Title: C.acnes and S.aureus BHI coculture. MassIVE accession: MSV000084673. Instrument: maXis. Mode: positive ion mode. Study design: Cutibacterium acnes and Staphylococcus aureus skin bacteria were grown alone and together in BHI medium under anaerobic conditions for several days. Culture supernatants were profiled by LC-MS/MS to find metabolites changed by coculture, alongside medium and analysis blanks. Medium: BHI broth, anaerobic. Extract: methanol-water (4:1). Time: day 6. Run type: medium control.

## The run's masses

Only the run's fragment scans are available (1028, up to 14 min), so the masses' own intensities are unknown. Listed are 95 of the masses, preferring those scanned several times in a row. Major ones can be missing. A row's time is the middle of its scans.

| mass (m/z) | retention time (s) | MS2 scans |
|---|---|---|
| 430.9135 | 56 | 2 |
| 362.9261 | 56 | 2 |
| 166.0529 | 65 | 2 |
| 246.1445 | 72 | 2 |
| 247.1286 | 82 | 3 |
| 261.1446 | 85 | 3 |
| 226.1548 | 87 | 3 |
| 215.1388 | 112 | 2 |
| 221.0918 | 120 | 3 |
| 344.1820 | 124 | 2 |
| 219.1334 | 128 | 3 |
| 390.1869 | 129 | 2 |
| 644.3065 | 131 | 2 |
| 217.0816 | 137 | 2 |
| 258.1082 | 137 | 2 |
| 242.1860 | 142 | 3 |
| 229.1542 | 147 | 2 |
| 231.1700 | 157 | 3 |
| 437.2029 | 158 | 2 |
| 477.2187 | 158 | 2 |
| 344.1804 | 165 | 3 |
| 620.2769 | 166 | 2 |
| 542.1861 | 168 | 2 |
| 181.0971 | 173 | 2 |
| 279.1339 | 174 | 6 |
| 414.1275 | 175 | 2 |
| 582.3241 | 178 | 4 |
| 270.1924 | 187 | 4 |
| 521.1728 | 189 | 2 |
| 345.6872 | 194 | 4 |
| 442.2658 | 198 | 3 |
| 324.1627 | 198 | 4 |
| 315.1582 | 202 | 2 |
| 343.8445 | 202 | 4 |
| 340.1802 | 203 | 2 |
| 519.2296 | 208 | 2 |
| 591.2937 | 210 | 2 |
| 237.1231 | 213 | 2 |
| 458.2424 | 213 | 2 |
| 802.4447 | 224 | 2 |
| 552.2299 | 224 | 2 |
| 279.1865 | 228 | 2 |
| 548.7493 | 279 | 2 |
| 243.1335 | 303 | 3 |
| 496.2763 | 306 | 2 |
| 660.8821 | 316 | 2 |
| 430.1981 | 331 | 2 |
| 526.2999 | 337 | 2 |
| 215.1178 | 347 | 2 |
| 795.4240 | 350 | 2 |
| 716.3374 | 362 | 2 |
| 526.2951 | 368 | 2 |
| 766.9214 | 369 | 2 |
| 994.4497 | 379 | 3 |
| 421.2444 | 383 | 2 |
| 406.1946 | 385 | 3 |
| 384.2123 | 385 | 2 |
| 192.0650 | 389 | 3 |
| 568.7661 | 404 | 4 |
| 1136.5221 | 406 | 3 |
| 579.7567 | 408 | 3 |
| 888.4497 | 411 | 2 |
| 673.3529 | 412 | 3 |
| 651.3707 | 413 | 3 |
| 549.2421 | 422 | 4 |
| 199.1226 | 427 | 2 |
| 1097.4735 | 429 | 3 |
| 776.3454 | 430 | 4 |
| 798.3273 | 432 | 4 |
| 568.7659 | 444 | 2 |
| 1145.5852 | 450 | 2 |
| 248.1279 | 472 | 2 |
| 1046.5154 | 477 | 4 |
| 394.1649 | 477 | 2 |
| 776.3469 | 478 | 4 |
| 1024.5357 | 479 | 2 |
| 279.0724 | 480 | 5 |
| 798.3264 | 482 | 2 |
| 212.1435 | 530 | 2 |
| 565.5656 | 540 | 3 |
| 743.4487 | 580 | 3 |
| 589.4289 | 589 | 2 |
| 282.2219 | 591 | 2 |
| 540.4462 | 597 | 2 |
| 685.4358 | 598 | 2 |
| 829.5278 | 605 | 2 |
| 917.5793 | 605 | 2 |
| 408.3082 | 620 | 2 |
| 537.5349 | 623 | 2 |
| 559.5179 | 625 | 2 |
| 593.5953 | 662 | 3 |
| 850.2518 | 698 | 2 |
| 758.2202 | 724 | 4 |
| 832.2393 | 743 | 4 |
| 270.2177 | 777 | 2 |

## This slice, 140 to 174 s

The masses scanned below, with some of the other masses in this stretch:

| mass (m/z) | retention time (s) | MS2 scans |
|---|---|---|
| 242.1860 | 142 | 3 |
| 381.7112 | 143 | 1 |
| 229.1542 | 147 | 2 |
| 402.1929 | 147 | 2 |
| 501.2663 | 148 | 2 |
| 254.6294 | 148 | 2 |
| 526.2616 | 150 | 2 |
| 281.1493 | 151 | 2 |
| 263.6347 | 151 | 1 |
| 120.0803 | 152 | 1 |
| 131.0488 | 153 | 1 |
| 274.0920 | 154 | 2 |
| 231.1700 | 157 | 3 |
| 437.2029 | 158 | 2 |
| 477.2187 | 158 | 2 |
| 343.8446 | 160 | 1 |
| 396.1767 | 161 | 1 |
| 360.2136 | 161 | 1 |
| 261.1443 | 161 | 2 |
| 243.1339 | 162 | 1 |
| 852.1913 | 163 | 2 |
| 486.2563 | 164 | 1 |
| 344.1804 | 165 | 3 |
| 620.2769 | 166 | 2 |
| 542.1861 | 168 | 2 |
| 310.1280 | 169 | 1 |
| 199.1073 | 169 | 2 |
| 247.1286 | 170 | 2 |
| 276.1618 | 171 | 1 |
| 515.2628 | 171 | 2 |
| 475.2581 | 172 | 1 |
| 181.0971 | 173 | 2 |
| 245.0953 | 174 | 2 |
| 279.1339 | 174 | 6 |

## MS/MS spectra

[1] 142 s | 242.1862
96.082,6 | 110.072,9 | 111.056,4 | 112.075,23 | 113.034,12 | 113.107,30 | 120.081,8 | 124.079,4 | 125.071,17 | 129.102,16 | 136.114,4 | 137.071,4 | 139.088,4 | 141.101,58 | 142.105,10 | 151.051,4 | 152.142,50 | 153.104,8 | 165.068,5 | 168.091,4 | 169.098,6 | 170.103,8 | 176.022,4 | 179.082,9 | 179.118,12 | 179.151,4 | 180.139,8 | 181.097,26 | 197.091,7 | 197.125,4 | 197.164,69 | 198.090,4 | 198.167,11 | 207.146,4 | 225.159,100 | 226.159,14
C12H24N3O2+; most likely C12H23N3O2 as [M+H]+. No structure assigned. (p = 0.83).
Possible structures for C12H23N3O2 [M+H]+ (probability): 3-(4-aminobutyl)-6-(2-methylpropyl)piperazine-2,5-dione, CC(C)CC1NC(=O)C(CCCCN)NC1=O 0.25; 3-(4-aminobutyl)-6-[(2S)-butan-2-yl]piperazine-2,5-dione, CCC(C)C1NC(=O)C(CCCCN)NC1=O (in silico) 0.06; none of these 0.69
Fragment ions: m/z 110.072 C5H8N3+; m/z 112.075 C6H10NO+; m/z 113.034 C4H5N2O2+; m/z 113.107 C6H13N2+; m/z 125.071 C6H9N2O+; m/z 129.102 C6H13N2O+; m/z 141.101 C7H13N2O+; m/z 152.142 C10H18N+; m/z 197.164 C11H21N2O+; m/z 225.159 C12H21N2O2+

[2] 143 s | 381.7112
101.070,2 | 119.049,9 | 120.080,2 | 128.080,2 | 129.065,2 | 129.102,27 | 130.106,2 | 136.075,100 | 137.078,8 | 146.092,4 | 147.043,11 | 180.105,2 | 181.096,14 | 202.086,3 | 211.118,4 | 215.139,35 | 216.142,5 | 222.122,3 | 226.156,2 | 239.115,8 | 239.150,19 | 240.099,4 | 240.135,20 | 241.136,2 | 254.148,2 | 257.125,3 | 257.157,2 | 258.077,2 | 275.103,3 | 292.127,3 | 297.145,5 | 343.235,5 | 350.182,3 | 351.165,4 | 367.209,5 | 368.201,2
Low-mass fragments fit 136.075 C8H10NO+, 129.102 C6H13N2O+. Often a marker: 136.075 (tyrosine immonium); isomers are possible.

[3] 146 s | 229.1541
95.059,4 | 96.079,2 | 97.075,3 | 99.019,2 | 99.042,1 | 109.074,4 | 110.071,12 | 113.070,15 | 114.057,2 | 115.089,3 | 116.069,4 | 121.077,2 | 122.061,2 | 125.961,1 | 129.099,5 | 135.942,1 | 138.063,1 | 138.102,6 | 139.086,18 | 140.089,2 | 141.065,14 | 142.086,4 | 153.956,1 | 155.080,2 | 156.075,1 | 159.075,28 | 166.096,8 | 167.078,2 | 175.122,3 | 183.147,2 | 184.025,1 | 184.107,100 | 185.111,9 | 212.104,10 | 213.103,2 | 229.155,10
The ion is C11H21N2O3+. Possibly formed in the source. Some main peaks are unassigned, so the spectrum may be mixed.

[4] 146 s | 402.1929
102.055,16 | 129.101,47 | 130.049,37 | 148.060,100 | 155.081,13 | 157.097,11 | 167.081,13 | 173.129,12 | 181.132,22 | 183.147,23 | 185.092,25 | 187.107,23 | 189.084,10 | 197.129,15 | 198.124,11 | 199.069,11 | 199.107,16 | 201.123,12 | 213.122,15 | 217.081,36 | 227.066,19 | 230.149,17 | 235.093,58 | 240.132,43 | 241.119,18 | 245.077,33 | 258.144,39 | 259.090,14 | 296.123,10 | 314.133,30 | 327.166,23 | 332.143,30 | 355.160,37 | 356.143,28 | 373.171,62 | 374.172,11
Low-mass fragments fit 167.081 C8H11N2O2+, 155.081 C7H11N2O2+, 148.060 C5H10NO4+, 130.049 C5H8NO3+, 102.055 C4H8NO2+.

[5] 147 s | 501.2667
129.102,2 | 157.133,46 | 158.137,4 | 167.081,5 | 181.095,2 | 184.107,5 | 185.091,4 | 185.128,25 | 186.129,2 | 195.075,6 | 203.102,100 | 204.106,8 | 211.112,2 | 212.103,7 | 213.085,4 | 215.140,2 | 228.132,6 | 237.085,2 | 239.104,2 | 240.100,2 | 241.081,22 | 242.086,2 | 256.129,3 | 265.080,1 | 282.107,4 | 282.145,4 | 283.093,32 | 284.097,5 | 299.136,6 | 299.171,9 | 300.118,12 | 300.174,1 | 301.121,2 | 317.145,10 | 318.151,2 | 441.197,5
C21H37N6O8+; most likely C21H36N6O8 as [M+H]+. No structure assigned. (p = 0.99). Class: Polypeptides.
Possible structures for C21H36N6O8 [M+H]+ (probability): CC(C)CC(NC(=O)C(C)N)C(=O)NC(CC(N)=O)C(=O)N1CCCC1C(=O)NC(CO)C(=O)O (in silico) 0.07; CCC(C)C(NC(=O)C(C)N)C(=O)NC(CC(N)=O)C(=O)N1CCCC1C(=O)NC(CO)C(=O)O (in silico) 0.04; none of these 0.89
Fragment ions: m/z 157.133 C8H17N2O+; m/z 167.081 C8H11N2O2+; m/z 184.107 C8H14N3O2+; m/z 185.128 C9H17N2O2+; m/z 195.075 C9H11N2O3+; m/z 212.103 C9H14N3O3+; m/z 228.132 C10H18N3O3+; m/z 300.118 C12H18N3O6+; m/z 317.145 C12H21N4O6+; m/z 441.197 C19H29N4O8+

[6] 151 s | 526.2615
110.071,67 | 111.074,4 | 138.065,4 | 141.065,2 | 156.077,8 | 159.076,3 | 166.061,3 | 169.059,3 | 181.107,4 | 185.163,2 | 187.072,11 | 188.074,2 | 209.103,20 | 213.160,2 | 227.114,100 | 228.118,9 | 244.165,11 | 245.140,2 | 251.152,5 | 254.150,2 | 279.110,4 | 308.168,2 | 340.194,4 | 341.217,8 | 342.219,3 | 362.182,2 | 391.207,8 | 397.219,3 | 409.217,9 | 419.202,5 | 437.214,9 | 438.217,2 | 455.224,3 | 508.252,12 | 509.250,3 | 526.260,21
[M+H]+ of C22H35N7O8; a weak lead is CC(C)CC(NC(=O)CNC(=O)C(N)CCC(=O)O)C(=O)NC(Cc1cnc[nH]1)C(=O)NC(C)C(=O)O or something close to it. (p = 0.52). Class: Polypeptides.
Possible structures for C22H35N7O8 [M+H]+ (probability): CC(C)CC(NC(=O)CNC(=O)C(N)CCC(=O)O)C(=O)NC(Cc1cnc[nH]1)C(=O)NC(C)C(=O)O 0.24; CCC(C)C(NC(=O)CNC(=O)C(N)CCC(=O)O)C(=O)NC(Cc1cnc[nH]1)C(=O)NC(C)C(=O)O (in silico) 0.03; none of these 0.73
Fragment ions: m/z 110.071 C5H8N3+; m/z 187.072 C8H7N6+; m/z 209.103 C9H13N4O2+; m/z 244.165 C11H22N3O3+; m/z 251.152 C17H19N2+; m/z 341.217 C16H29N4O4+; m/z 409.217 C18H29N6O5+; m/z 419.202 C19H27N6O5+; m/z 526.260 precursor

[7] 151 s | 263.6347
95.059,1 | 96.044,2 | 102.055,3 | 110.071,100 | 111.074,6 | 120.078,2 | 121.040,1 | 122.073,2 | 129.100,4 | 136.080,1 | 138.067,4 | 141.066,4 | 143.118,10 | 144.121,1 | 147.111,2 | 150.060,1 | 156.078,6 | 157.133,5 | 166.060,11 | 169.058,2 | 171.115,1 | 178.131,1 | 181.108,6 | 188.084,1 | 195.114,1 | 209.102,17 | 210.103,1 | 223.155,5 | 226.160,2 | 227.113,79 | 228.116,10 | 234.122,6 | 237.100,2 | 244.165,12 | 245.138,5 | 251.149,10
No annotation.

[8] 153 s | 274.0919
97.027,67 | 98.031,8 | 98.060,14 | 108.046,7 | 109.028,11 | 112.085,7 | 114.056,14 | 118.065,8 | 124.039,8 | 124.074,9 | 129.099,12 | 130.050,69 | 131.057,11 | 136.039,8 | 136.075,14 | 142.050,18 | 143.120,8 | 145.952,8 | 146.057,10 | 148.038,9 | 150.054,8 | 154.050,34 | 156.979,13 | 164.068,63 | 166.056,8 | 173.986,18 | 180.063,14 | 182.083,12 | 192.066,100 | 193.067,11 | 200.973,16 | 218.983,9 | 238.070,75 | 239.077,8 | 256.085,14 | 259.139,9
Tentative composition C11H16NO7+. This scan alone may not settle the call.

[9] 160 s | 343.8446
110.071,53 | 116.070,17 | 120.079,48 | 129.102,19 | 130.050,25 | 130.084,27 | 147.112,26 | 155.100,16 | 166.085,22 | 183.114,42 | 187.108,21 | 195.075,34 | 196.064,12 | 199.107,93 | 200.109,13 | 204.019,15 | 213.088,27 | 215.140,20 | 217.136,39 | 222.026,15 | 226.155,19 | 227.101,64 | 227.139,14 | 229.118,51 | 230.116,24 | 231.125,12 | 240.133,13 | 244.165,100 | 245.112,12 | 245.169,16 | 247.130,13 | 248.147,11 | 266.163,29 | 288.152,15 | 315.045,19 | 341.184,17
Low-mass fragments fit 130.050 C5H8NO3+, 129.102 C6H13N2O+, 116.070 C5H10NO2+.

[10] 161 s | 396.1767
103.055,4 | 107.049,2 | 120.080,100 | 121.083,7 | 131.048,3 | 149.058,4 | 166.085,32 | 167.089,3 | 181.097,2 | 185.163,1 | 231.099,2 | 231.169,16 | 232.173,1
C18H26N3O7+; most likely C18H25N3O7 as [M+H]+. No structure assigned. (p = 0.84).
Fragment ions: m/z 120.080 C8H10N+; m/z 149.058 C9H9O2+; m/z 166.085 C9H12NO2+

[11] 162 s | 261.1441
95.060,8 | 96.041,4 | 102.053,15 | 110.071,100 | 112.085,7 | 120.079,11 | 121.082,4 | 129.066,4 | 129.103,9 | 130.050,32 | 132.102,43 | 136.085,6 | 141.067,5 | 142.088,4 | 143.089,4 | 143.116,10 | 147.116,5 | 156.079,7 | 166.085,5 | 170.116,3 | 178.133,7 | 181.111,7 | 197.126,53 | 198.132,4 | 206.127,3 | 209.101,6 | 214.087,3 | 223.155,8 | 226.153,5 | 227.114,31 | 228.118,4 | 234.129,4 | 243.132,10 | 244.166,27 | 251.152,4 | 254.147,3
Tentative composition C11H21N2O5+. Possibly formed in the source.

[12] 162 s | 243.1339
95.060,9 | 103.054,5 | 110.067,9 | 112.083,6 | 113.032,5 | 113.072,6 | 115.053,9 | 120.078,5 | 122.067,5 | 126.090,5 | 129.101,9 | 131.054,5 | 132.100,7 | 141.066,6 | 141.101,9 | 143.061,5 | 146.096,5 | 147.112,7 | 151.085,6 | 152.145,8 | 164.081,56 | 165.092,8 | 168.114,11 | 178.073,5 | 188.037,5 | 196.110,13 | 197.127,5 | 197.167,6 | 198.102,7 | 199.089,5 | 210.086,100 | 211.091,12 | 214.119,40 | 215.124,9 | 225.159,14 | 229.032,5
Tentative composition C11H19N2O4+. This scan alone may not settle the call.

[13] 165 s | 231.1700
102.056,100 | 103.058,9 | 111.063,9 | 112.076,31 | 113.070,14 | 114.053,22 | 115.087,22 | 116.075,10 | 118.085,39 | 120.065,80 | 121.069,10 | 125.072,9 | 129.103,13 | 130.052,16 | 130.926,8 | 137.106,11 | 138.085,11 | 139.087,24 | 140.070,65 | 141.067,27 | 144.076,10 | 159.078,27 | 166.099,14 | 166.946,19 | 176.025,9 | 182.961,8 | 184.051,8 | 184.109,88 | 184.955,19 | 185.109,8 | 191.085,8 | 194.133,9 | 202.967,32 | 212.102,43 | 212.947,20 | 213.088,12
Tentative composition C11H23N2O3+. Possibly formed in the source.

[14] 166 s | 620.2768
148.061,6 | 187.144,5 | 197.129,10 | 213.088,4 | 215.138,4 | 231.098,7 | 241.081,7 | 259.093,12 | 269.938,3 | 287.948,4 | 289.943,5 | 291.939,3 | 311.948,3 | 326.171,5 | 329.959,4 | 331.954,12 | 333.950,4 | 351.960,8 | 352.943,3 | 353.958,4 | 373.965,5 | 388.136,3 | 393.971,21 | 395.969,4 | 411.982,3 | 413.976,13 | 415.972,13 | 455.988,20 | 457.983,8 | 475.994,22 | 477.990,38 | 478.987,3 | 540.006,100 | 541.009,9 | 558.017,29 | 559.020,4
The ion is C25H42N5O13+. This scan alone may not settle the call. Some main peaks are unassigned, so the spectrum may be mixed.

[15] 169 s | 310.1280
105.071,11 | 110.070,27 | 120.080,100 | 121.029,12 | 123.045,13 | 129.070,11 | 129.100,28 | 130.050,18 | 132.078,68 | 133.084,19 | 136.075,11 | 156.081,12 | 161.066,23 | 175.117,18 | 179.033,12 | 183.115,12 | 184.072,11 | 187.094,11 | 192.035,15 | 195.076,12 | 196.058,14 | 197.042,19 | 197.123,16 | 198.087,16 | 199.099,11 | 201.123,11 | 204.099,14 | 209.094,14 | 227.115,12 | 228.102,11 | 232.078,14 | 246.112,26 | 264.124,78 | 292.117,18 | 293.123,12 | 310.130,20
The ion is C15H20NO6+.

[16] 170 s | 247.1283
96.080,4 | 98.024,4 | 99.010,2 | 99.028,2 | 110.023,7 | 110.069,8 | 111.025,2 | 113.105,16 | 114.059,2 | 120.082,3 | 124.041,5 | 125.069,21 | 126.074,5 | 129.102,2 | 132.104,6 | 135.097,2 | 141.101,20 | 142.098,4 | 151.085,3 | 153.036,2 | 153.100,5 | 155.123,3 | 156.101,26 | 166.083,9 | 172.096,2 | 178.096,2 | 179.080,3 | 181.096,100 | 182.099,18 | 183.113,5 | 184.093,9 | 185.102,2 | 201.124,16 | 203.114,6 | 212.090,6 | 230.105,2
[M+H]+ of C10H18N2O5; a weak lead is aspartylleucine, CC(C)CC(NC(=O)C(N)CC(=O)O)C(=O)O or something close to it. (p = 0.54). Class: Carboxylic acids and derivatives.
Fragment ions: m/z 96.080 C6H10N+; m/z 110.023 C5H4NO2+; m/z 141.101 C7H13N2O+; m/z 156.101 C8H14NO2+; m/z 181.096 C9H13N2O2+; m/z 183.113 C9H15N2O2+; m/z 212.090 C10H14NO4+

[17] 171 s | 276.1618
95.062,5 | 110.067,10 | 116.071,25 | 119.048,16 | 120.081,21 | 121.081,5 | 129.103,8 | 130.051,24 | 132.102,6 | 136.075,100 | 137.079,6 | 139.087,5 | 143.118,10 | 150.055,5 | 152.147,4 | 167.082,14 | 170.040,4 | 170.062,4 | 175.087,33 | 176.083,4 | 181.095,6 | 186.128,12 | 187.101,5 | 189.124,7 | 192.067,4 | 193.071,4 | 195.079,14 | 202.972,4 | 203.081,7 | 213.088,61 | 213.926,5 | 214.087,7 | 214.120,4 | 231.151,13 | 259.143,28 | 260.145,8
Low-mass fragments fit 132.102 C6H14NO2+.

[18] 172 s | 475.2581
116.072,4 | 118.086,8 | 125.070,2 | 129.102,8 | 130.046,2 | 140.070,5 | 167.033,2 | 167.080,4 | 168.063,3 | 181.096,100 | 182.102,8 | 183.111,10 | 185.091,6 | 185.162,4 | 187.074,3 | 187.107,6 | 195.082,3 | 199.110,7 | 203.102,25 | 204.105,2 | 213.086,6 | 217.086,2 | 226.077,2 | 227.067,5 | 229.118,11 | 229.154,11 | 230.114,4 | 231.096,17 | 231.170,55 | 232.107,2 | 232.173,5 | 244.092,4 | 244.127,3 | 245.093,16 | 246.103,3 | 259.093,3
Low-mass fragments fit 140.070 C7H10NO2+, 118.086 C5H12NO2+.

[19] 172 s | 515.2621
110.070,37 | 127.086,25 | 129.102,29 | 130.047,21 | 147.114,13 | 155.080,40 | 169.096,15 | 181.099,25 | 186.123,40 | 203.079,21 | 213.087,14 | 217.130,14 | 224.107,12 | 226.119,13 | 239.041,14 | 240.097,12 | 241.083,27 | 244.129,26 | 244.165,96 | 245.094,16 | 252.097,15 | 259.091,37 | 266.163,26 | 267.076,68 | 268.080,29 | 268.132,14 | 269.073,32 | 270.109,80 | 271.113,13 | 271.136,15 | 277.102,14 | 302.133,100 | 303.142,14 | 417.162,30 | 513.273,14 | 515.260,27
Low-mass fragments fit 129.102 C6H13N2O+, 127.086 C6H11N2O+.

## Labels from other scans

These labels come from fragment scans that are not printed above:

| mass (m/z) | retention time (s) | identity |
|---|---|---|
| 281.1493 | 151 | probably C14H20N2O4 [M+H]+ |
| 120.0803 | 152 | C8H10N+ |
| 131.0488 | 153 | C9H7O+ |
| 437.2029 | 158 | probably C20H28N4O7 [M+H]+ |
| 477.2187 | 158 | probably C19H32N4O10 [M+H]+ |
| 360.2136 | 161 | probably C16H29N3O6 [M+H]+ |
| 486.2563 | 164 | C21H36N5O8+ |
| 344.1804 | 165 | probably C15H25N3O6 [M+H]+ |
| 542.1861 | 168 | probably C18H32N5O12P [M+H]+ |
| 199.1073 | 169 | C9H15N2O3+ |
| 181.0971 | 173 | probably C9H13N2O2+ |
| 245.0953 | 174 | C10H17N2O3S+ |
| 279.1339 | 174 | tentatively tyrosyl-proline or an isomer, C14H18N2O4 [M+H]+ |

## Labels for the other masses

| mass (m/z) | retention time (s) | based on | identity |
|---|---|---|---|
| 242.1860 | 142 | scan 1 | probably C12H23N3O2 [M+H]+ |
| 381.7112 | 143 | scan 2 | unlabelled |
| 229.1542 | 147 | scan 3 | probably C11H21N2O3+ (the spectrum may be mixed) |
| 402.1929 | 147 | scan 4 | unlabelled |
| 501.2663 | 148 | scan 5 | probably C21H36N6O8 [M+H]+ |
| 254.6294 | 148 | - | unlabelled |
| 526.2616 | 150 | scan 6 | tentatively CC(C)CC(NC(=O)CNC(=O)C(N)CCC(=O)O)C(=O)NC(Cc1cnc[nH]1)C(=O)NC(C)C(=O)O or an isomer, C22H35N7O8 [M+H]+ |
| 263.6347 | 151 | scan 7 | unlabelled |
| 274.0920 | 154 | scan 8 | tentatively C11H16NO7+ |
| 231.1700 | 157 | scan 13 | tentatively C11H23N2O3+ |
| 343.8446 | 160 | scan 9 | unlabelled |
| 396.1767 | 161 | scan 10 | probably C18H25N3O7 [M+H]+ |
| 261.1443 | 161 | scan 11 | tentatively C11H21N2O5+ |
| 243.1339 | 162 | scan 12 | tentatively C11H19N2O4+ |
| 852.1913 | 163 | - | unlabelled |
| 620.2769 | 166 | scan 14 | probably C25H42N5O13+ (the spectrum may be mixed) |
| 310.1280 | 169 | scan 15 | probably C15H20NO6+ |
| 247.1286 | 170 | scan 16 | tentatively aspartylleucine or an isomer, C10H18N2O5 [M+H]+ |
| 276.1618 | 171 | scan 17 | unlabelled |
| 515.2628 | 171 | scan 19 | unlabelled |
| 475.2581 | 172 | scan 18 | unlabelled |